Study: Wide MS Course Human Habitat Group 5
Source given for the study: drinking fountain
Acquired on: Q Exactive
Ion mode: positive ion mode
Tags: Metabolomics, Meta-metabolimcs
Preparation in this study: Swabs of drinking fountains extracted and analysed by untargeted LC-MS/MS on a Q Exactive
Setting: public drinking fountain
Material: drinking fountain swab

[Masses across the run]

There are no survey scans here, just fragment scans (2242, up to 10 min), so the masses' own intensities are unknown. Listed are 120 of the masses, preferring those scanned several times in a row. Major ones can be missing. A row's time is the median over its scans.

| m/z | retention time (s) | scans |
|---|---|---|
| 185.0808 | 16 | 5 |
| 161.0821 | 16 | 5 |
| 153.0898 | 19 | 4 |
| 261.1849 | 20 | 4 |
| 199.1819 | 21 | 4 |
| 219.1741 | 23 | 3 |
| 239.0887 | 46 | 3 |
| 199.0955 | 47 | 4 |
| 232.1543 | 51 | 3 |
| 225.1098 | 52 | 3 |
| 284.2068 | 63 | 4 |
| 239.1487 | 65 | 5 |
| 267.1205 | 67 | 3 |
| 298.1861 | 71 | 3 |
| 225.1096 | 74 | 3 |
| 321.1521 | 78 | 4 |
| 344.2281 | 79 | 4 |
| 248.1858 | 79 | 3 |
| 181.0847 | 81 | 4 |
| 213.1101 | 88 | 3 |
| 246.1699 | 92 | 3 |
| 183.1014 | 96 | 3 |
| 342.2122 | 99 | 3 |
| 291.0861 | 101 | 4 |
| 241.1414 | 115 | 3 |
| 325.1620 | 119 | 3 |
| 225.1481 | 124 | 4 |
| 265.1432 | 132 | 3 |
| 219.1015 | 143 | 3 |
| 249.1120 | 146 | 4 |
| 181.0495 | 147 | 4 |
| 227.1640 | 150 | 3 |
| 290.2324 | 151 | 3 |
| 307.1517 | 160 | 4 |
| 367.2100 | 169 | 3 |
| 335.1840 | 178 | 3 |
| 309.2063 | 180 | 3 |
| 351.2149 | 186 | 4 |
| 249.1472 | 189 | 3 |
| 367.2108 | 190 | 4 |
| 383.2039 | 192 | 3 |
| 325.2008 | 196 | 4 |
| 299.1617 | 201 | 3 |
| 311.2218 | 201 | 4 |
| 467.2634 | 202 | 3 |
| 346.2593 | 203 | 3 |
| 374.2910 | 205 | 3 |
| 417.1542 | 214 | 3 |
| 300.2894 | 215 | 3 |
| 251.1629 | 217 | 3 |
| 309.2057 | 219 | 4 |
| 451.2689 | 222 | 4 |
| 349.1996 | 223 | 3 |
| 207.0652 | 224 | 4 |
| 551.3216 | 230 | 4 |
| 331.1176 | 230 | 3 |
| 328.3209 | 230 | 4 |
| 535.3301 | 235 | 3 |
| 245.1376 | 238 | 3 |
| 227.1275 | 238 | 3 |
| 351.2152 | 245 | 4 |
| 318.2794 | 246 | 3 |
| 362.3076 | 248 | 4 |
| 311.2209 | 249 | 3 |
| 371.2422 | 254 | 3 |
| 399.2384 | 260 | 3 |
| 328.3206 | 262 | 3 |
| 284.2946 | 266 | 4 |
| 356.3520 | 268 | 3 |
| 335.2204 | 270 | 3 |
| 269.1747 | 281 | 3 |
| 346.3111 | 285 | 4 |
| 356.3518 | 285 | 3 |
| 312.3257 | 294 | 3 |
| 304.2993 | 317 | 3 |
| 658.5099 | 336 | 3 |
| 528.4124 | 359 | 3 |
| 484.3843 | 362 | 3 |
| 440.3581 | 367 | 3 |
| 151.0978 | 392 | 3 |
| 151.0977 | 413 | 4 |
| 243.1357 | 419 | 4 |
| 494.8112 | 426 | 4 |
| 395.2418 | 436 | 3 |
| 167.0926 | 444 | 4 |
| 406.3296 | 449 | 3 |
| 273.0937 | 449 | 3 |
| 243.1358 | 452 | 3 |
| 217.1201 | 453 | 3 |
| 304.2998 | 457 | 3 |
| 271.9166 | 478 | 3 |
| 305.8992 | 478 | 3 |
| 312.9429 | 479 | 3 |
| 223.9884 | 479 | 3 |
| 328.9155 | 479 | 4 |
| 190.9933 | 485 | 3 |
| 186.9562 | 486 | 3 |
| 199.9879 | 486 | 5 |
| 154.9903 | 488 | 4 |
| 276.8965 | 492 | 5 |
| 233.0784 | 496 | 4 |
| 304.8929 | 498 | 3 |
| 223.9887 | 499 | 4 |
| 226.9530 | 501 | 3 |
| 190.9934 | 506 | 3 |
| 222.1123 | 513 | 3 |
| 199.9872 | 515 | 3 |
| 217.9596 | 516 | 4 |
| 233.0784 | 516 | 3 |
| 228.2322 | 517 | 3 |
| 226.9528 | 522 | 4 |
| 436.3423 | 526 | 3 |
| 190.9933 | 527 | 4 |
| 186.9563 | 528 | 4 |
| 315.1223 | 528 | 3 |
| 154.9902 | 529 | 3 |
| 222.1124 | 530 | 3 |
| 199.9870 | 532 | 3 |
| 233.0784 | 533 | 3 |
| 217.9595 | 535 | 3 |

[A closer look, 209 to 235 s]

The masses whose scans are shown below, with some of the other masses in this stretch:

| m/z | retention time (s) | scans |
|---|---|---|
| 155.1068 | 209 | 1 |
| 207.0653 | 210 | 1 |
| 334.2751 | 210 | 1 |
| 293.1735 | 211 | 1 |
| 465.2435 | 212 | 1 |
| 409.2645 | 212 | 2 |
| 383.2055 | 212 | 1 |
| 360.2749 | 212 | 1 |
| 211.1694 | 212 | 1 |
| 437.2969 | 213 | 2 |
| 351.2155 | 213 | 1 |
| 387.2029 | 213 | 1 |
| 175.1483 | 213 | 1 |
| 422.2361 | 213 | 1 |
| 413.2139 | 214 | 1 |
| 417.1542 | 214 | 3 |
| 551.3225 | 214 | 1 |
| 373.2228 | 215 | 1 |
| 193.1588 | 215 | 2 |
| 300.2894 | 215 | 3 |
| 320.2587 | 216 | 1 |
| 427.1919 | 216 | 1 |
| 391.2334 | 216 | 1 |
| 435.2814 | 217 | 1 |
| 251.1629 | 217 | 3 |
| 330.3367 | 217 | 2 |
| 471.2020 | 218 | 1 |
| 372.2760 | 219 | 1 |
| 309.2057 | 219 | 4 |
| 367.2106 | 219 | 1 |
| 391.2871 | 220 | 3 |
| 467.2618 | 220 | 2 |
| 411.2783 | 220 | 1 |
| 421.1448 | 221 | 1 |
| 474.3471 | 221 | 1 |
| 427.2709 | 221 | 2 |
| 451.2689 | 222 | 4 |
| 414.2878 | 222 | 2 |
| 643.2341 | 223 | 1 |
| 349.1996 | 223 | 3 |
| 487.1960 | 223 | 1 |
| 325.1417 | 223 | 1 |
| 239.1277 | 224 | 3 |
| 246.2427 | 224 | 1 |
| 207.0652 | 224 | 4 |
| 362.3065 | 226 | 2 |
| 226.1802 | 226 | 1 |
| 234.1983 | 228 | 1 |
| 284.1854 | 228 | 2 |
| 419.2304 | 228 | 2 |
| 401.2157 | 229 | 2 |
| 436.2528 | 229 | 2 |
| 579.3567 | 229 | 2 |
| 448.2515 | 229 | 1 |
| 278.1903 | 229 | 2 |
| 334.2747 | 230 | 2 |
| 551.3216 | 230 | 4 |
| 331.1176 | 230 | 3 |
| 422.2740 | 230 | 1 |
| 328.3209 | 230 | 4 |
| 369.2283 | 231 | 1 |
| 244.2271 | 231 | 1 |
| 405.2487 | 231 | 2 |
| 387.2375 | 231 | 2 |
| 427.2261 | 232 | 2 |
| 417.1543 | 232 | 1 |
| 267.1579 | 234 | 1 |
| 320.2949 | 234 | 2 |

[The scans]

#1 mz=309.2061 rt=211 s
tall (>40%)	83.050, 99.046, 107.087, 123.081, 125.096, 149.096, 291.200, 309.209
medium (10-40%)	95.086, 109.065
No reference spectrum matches. No formula scored well. Fragments with one fitting formula: 149.096 C10H13O+, 125.096 C8H13O+, 123.081 C8H11O+, 109.065 C7H9O+, 95.086 C7H11+, 83.050 C5H7O+.

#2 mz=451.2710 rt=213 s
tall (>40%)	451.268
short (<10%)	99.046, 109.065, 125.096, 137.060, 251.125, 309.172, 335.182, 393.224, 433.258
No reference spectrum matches. No formula scored well. Fragments with one fitting formula: 125.096 C8H13O+, 109.065 C7H9O+.

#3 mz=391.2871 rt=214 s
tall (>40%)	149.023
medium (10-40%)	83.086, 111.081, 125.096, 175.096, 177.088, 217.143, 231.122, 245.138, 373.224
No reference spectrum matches. Candidate ion formulas, none certain: C21H43O4S+ 0.19. Fragments with one fitting formula: 125.096 C8H13O+, 111.081 C7H11O+, 83.086 C6H11+.

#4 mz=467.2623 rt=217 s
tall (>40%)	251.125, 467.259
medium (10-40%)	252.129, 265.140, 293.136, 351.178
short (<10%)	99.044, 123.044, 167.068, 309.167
Ion formula probably C23H40NaO8+. This scan alone may not settle the call. Estimated probability 0.56.
Fragment ions: 467.259 C23H40NaO8+ (precursor); 351.178 C17H28NaO6+; 309.167 C15H26NaO5+; 293.136 C14H22NaO5+; 265.140 C13H22NaO4+; 251.125 C12H20NaO4+; 167.068 C7H12NaO3+; 123.044 C7H7O2+; 99.044 C5H7O2+

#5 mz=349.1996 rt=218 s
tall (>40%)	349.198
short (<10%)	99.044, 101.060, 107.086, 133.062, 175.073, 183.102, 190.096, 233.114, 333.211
Ion formula probably C18H30NaO5+. Estimated probability 0.61.
Fragment ions: 349.198 C18H30NaO5+ (precursor); 233.114 C12H18NaO3+; 183.102 C10H15O3+; 175.073 C9H12NaO2+; 133.062 C7H10NaO+; 107.086 C8H11+; 101.060 C5H9O2+; 99.044 C5H7O2+

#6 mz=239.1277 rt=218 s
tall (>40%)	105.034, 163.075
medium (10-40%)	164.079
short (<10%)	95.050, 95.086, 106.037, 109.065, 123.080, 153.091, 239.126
C13H19O4+; most likely C13H18O4 as [M+H]+. No structure assigned. Estimated probability 0.96. Likely class: Benzene and substituted derivatives.
Fragment ions: 239.126 C13H19O4+ (precursor); 163.075 C10H11O2+ loss of C3H8O2; 105.034 C7H5O+; 95.050 C6H7O+

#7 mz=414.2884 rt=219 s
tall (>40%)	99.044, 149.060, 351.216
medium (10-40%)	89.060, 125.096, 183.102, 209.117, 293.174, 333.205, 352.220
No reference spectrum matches. No formula scored well. Fragments with one fitting formula: 125.096 C8H13O+, 99.044 C5H7O2+, 89.060 C4H9O2+. Commonly read as 89.060 (polyethylene glycol unit), though other structures fit.

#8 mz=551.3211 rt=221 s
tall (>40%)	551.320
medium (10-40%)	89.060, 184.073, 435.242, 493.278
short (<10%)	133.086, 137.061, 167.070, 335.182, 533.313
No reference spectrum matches. No formula scored well. Fragments with one fitting formula: 133.086 C6H13O3+, 89.060 C4H9O2+. Commonly read as 133.086 (polyethylene glycol unit), 89.060 (polyethylene glycol unit), though other structures fit.

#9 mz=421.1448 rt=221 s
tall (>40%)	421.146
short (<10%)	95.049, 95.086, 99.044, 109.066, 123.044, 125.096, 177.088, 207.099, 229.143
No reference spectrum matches. No formula scored well. Fragments with one fitting formula: 125.096 C8H13O+, 99.044 C5H7O2+, 95.086 C7H11+, 95.049 C6H7O+.

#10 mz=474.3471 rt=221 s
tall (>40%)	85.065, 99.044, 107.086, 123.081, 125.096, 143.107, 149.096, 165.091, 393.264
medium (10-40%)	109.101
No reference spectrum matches. No formula scored well. Fragments with one fitting formula: 149.096 C10H13O+, 143.107 C8H15O2+, 125.096 C8H13O+, 123.081 C8H11O+, 109.101 C8H13+, 107.086 C8H11+, 99.044 C5H7O2+, 85.065 C5H9O+.

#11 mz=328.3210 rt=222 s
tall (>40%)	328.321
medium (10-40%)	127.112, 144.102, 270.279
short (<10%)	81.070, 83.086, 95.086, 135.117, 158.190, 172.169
Ion formula probably C20H42NO2+. This scan alone may not settle the call. Estimated probability 0.74.
Fragment ions: 328.321 C20H42NO2+ (precursor); 270.279 C17H36NO+ loss of C3H6O; 172.169 C10H22NO+; 158.190 C10H24N+; 135.117 C10H15+; 127.112 C8H15O+; 95.086 C7H11+; 83.086 C6H11+; 81.070 C6H9+

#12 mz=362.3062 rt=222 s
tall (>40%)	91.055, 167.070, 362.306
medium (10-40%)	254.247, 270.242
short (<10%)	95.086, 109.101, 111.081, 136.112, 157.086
Ion formula probably C23H40NO2+. Estimated probability 0.83.
Fragment ions: 362.306 C23H40NO2+ (precursor); 270.242 C16H32NO2+ loss of C7H8; 254.247 C16H32NO+; 136.112 C9H14N+; 111.081 C7H11O+; 109.101 C8H13+; 95.086 C7H11+; 91.055 C7H7+

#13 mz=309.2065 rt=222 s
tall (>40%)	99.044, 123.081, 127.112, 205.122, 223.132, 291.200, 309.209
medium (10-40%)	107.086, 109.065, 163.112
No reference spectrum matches. No formula scored well. Fragments with one fitting formula: 163.112 C11H15O+, 127.112 C8H15O+, 123.081 C8H11O+, 109.065 C7H9O+, 107.086 C8H11+, 99.044 C5H7O2+.

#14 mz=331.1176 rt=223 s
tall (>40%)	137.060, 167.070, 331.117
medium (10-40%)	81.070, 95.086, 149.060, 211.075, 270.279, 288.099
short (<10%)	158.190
Composition C18H19O6+; not identified further. Estimated probability 0.97.
Fragment ions: 331.117 C18H19O6+ (precursor); 288.099 C16H16O5+•; 211.075 C14H11O2+; 167.070 C9H11O3+; 149.060 C9H9O2+; 137.060 C8H9O2+; 95.086 C7H11+; 81.070 C6H9+

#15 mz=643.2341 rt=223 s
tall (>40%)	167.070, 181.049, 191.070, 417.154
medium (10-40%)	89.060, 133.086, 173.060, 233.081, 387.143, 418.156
C33H39O13+; most likely C33H38O13 as [M+H]+. No structure assigned. Estimated probability 0.89. Likely class: Furanoid lignans.
Fragment ions: 417.154 C22H25O8+; 387.143 C21H23O7+; 233.081 C13H13O4+; 191.070 C11H11O3+; 181.049 C9H9O4+; 173.060 C11H9O2+; 167.070 C9H11O3+; 133.086 C6H13O3+; 89.060 C4H9O2+

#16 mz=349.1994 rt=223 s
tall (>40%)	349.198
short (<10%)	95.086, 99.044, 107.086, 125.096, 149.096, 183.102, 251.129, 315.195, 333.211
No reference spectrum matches. No formula scored well. Fragments with one fitting formula: 149.096 C10H13O+, 125.096 C8H13O+, 107.086 C8H11+, 99.044 C5H7O2+, 95.086 C7H11+.

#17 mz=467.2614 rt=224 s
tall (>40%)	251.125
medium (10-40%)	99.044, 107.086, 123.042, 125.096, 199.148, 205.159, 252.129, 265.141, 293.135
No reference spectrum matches. No formula scored well. Fragments with one fitting formula: 125.096 C8H13O+, 107.086 C8H11+, 99.044 C5H7O2+.

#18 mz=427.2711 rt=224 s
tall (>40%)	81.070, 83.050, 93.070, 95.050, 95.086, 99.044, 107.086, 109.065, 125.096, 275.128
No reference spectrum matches. No formula scored well. Fragments with one fitting formula: 125.096 C8H13O+, 109.065 C7H9O+, 107.086 C8H11+, 99.044 C5H7O2+, 95.086 C7H11+, 95.050 C6H7O+, 93.070 C7H9+, 83.050 C5H7O+, 81.070 C6H9+.

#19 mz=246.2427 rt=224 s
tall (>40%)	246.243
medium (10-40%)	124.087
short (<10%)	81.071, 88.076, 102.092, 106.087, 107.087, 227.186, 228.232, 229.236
Composition C14H32NO2+; not identified further. Estimated probability 0.97.
Fragment ions: 246.243 C14H32NO2+ (precursor); 228.232 C14H30NO+ loss of H2O

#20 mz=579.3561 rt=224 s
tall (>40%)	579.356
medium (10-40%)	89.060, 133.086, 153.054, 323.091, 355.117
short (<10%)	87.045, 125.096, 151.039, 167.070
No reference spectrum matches. No formula scored well. Fragments with one fitting formula: 153.054 C8H9O3+, 133.086 C6H13O3+, 125.096 C8H13O+, 89.060 C4H9O2+, 87.045 C4H7O2+. Commonly read as 133.086 (polyethylene glycol unit), 89.060 (polyethylene glycol unit), though other structures fit.

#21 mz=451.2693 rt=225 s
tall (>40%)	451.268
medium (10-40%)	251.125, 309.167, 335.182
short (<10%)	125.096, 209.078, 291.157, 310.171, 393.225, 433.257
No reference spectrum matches. No formula scored well. Fragments with one fitting formula: 125.096 C8H13O+.

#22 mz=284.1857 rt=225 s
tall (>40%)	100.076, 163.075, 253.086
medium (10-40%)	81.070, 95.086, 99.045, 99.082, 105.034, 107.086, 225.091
Composition C15H26NO4+; not identified further. This scan alone may not settle the call.

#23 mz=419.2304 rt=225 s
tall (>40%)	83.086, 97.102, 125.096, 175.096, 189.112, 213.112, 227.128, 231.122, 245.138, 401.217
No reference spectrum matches. No formula scored well. Fragments with one fitting formula: 125.096 C8H13O+, 97.102 C7H13+, 83.086 C6H11+.

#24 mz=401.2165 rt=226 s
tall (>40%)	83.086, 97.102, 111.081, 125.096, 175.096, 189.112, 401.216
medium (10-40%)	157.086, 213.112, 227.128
Ion formula probably C20H33O8+. Estimated probability 0.70.
Fragment ions: 401.216 C20H33O8+ (precursor); 227.128 C12H19O4+; 213.112 C11H17O4+; 189.112 C9H17O4+; 175.096 C8H15O4+; 157.086 C8H13O3+; 125.096 C8H13O+; 111.081 C7H11O+; 97.102 C7H13+; 83.086 C6H11+

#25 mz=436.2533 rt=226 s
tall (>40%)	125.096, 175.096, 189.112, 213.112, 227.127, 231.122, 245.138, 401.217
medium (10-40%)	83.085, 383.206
Ion formula probably C20H38NO9+.
Fragment ions: 401.217 C20H33O8+ loss of H2O + NH3; 383.206 C20H31O7+ loss of 2 H2O + NH3; 245.138 C12H21O5+; 231.122 C11H19O5+; 227.127 C12H19O4+; 213.112 C11H17O4+; 189.112 C9H17O4+; 175.096 C8H15O4+; 125.096 C8H13O+; 83.085 C6H11+

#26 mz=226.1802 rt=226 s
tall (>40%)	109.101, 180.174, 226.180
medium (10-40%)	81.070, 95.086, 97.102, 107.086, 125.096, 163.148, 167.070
Composition C13H24NO2+; not identified further. Estimated probability 0.99.
Fragment ions: 226.180 C13H24NO2+ (precursor); 180.174 C12H22N+ loss of CH2O2; 163.148 C12H19+ loss of CH5NO2; 125.096 C8H13O+; 109.101 C8H13+; 107.086 C8H11+; 97.102 C7H13+; 95.086 C7H11+; 81.070 C6H9+

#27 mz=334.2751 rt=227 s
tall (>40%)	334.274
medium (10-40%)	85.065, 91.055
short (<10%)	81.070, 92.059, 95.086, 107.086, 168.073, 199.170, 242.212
C21H36NO2+; most likely C21H36NO2 as [M]+. No structure assigned. Estimated probability 0.74.
Fragment ions: 334.274 C21H36NO2+ (precursor); 242.212 C14H28NO2+ loss of C7H8; 199.170 C12H23O2+; 107.086 C8H11+; 95.086 C7H11+; 91.055 C7H7+; 85.065 C5H9O+; 81.070 C6H9+

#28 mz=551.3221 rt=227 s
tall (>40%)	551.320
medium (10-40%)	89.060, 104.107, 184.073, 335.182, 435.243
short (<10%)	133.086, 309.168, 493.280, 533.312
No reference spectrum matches. No formula scored well. Neutral losses: H2O to 533.312. Fragments with one fitting formula: 133.086 C6H13O3+, 104.107 C5H14NO+, 89.060 C4H9O2+. Commonly read as 133.086 (polyethylene glycol unit), 104.107 (choline), 89.060 (polyethylene glycol unit), though other structures fit.

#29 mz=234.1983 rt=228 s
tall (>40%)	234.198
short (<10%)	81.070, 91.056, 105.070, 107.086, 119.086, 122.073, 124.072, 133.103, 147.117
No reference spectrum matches. No formula scored well. Fragments with one fitting formula: 147.117 C11H15+, 119.086 C9H11+, 107.086 C8H11+, 105.070 C8H9+, 81.070 C6H9+.

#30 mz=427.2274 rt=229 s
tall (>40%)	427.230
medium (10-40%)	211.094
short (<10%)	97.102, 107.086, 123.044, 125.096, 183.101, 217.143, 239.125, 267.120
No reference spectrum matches. No formula scored well. Fragments with one fitting formula: 125.096 C8H13O+, 123.044 C7H7O2+, 107.086 C8H11+, 97.102 C7H13+.

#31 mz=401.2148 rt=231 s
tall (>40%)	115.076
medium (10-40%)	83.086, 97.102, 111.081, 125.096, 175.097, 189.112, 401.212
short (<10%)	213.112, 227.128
Ion formula probably C20H33O8+. This scan alone may not settle the call. Estimated probability 0.76.
Fragment ions: 227.128 C12H19O4+; 213.112 C11H17O4+; 189.112 C9H17O4+; 175.097 C8H15O4+; 125.096 C8H13O+; 115.076 C6H11O2+; 111.081 C7H11O+; 97.102 C7H13+; 83.086 C6H11+

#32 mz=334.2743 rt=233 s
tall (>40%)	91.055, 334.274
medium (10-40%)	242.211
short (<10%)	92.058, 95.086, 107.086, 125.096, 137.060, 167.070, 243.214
C21H36NO2+; most likely C21H36NO2 as [M]+. No structure assigned. Estimated probability 0.85.
Possible structures for C21H36NO2 [M]+ (probability): 0.21 C[N+](C)(CCCCCCCCCCCC(=O)O)Cc1ccccc1 (in silico); 0.79 other
Fragment ions: 334.274 C21H36NO2+ (precursor); 242.211 C14H28NO2+ loss of C7H8; 125.096 C8H13O+; 107.086 C8H11+; 95.086 C7H11+; 91.055 C7H7+

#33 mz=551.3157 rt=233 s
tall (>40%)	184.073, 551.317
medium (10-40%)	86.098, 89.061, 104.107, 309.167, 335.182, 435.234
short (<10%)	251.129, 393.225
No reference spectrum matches. No formula scored well. Fragments with one fitting formula: 104.107 C5H14NO+. Commonly read as 104.107 (choline), though other structures fit.

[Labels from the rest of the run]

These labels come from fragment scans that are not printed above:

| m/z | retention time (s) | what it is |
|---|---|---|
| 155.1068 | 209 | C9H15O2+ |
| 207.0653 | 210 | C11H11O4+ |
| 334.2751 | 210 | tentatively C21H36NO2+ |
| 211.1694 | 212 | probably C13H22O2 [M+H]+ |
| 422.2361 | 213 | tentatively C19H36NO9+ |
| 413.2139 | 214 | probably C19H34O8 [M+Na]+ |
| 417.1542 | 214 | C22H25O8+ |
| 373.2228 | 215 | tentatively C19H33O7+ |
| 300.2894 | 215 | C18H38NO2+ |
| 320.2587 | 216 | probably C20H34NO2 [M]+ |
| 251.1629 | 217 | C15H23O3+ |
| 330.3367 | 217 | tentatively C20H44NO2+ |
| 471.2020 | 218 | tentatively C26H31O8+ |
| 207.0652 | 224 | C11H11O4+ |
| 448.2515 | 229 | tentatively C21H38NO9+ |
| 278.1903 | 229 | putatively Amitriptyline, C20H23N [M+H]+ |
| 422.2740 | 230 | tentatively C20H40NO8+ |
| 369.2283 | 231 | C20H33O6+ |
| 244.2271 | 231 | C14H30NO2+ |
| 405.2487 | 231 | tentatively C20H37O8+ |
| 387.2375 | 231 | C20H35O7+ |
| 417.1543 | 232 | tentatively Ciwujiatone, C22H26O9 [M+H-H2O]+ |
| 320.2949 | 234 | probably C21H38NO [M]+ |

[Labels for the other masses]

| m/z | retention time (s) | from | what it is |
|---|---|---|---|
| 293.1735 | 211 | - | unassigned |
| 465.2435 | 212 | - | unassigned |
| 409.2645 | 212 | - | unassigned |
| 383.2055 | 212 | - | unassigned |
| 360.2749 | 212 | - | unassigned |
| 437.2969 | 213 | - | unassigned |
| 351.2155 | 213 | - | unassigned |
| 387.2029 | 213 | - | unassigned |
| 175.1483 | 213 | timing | probably [M+H-2H2O]+ of the molecule that gives 211.1694 (C13H22O2) |
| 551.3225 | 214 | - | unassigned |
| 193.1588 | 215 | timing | probably [M+H-H2O]+ of the molecule that gives 211.1694 (C13H22O2) |
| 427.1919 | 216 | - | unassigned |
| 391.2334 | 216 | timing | probably [M+H]+ of the molecule that gives 413.2139 (C19H34O8) |
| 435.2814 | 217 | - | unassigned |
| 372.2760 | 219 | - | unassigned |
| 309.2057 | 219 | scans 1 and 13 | unassigned |
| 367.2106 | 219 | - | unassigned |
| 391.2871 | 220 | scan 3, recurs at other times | unassigned (perhaps background, or a peak's tail) |
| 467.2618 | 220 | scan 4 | tentatively C23H40NaO8+ |
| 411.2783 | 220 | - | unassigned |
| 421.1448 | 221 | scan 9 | unassigned |
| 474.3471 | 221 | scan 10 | unassigned |
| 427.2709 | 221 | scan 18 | unassigned |
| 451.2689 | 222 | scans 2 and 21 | unassigned |
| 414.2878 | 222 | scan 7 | unassigned |
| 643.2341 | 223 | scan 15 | probably C33H38O13 [M+H]+ |
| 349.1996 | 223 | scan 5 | tentatively C18H30NaO5+ |
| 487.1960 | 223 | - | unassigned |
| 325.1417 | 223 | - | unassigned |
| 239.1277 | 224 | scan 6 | probably C13H18O4 [M+H]+ |
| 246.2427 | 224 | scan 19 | C14H32NO2+ |
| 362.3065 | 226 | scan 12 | tentatively C23H40NO2+ |
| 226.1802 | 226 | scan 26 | C13H24NO2+ |
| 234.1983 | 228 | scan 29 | unassigned |
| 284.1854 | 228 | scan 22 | probably C15H26NO4+ |
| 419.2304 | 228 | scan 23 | unassigned |
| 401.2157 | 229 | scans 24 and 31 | tentatively C20H33O8+ |
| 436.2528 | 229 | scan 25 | tentatively C20H38NO9+ |
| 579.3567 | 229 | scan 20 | unassigned |
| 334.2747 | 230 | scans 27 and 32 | probably C21H36NO2 [M]+ |
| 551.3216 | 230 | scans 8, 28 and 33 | unassigned |
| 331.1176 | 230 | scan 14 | C18H19O6+ |
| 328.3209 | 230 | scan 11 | tentatively C20H42NO2+ |
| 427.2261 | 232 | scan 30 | unassigned |
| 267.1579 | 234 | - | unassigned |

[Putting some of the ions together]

- At 212 s, 3 masses probably come from one molecule, C13H22O2: 211.1694 [M+H]+, 193.1588 [M+H-H2O]+ and 175.1483 [M+H-2H2O]+.
- At 214 s, 2 masses probably come from one molecule, C19H34O8: 413.2139 [M+Na]+ and 391.2334 [M+H]+.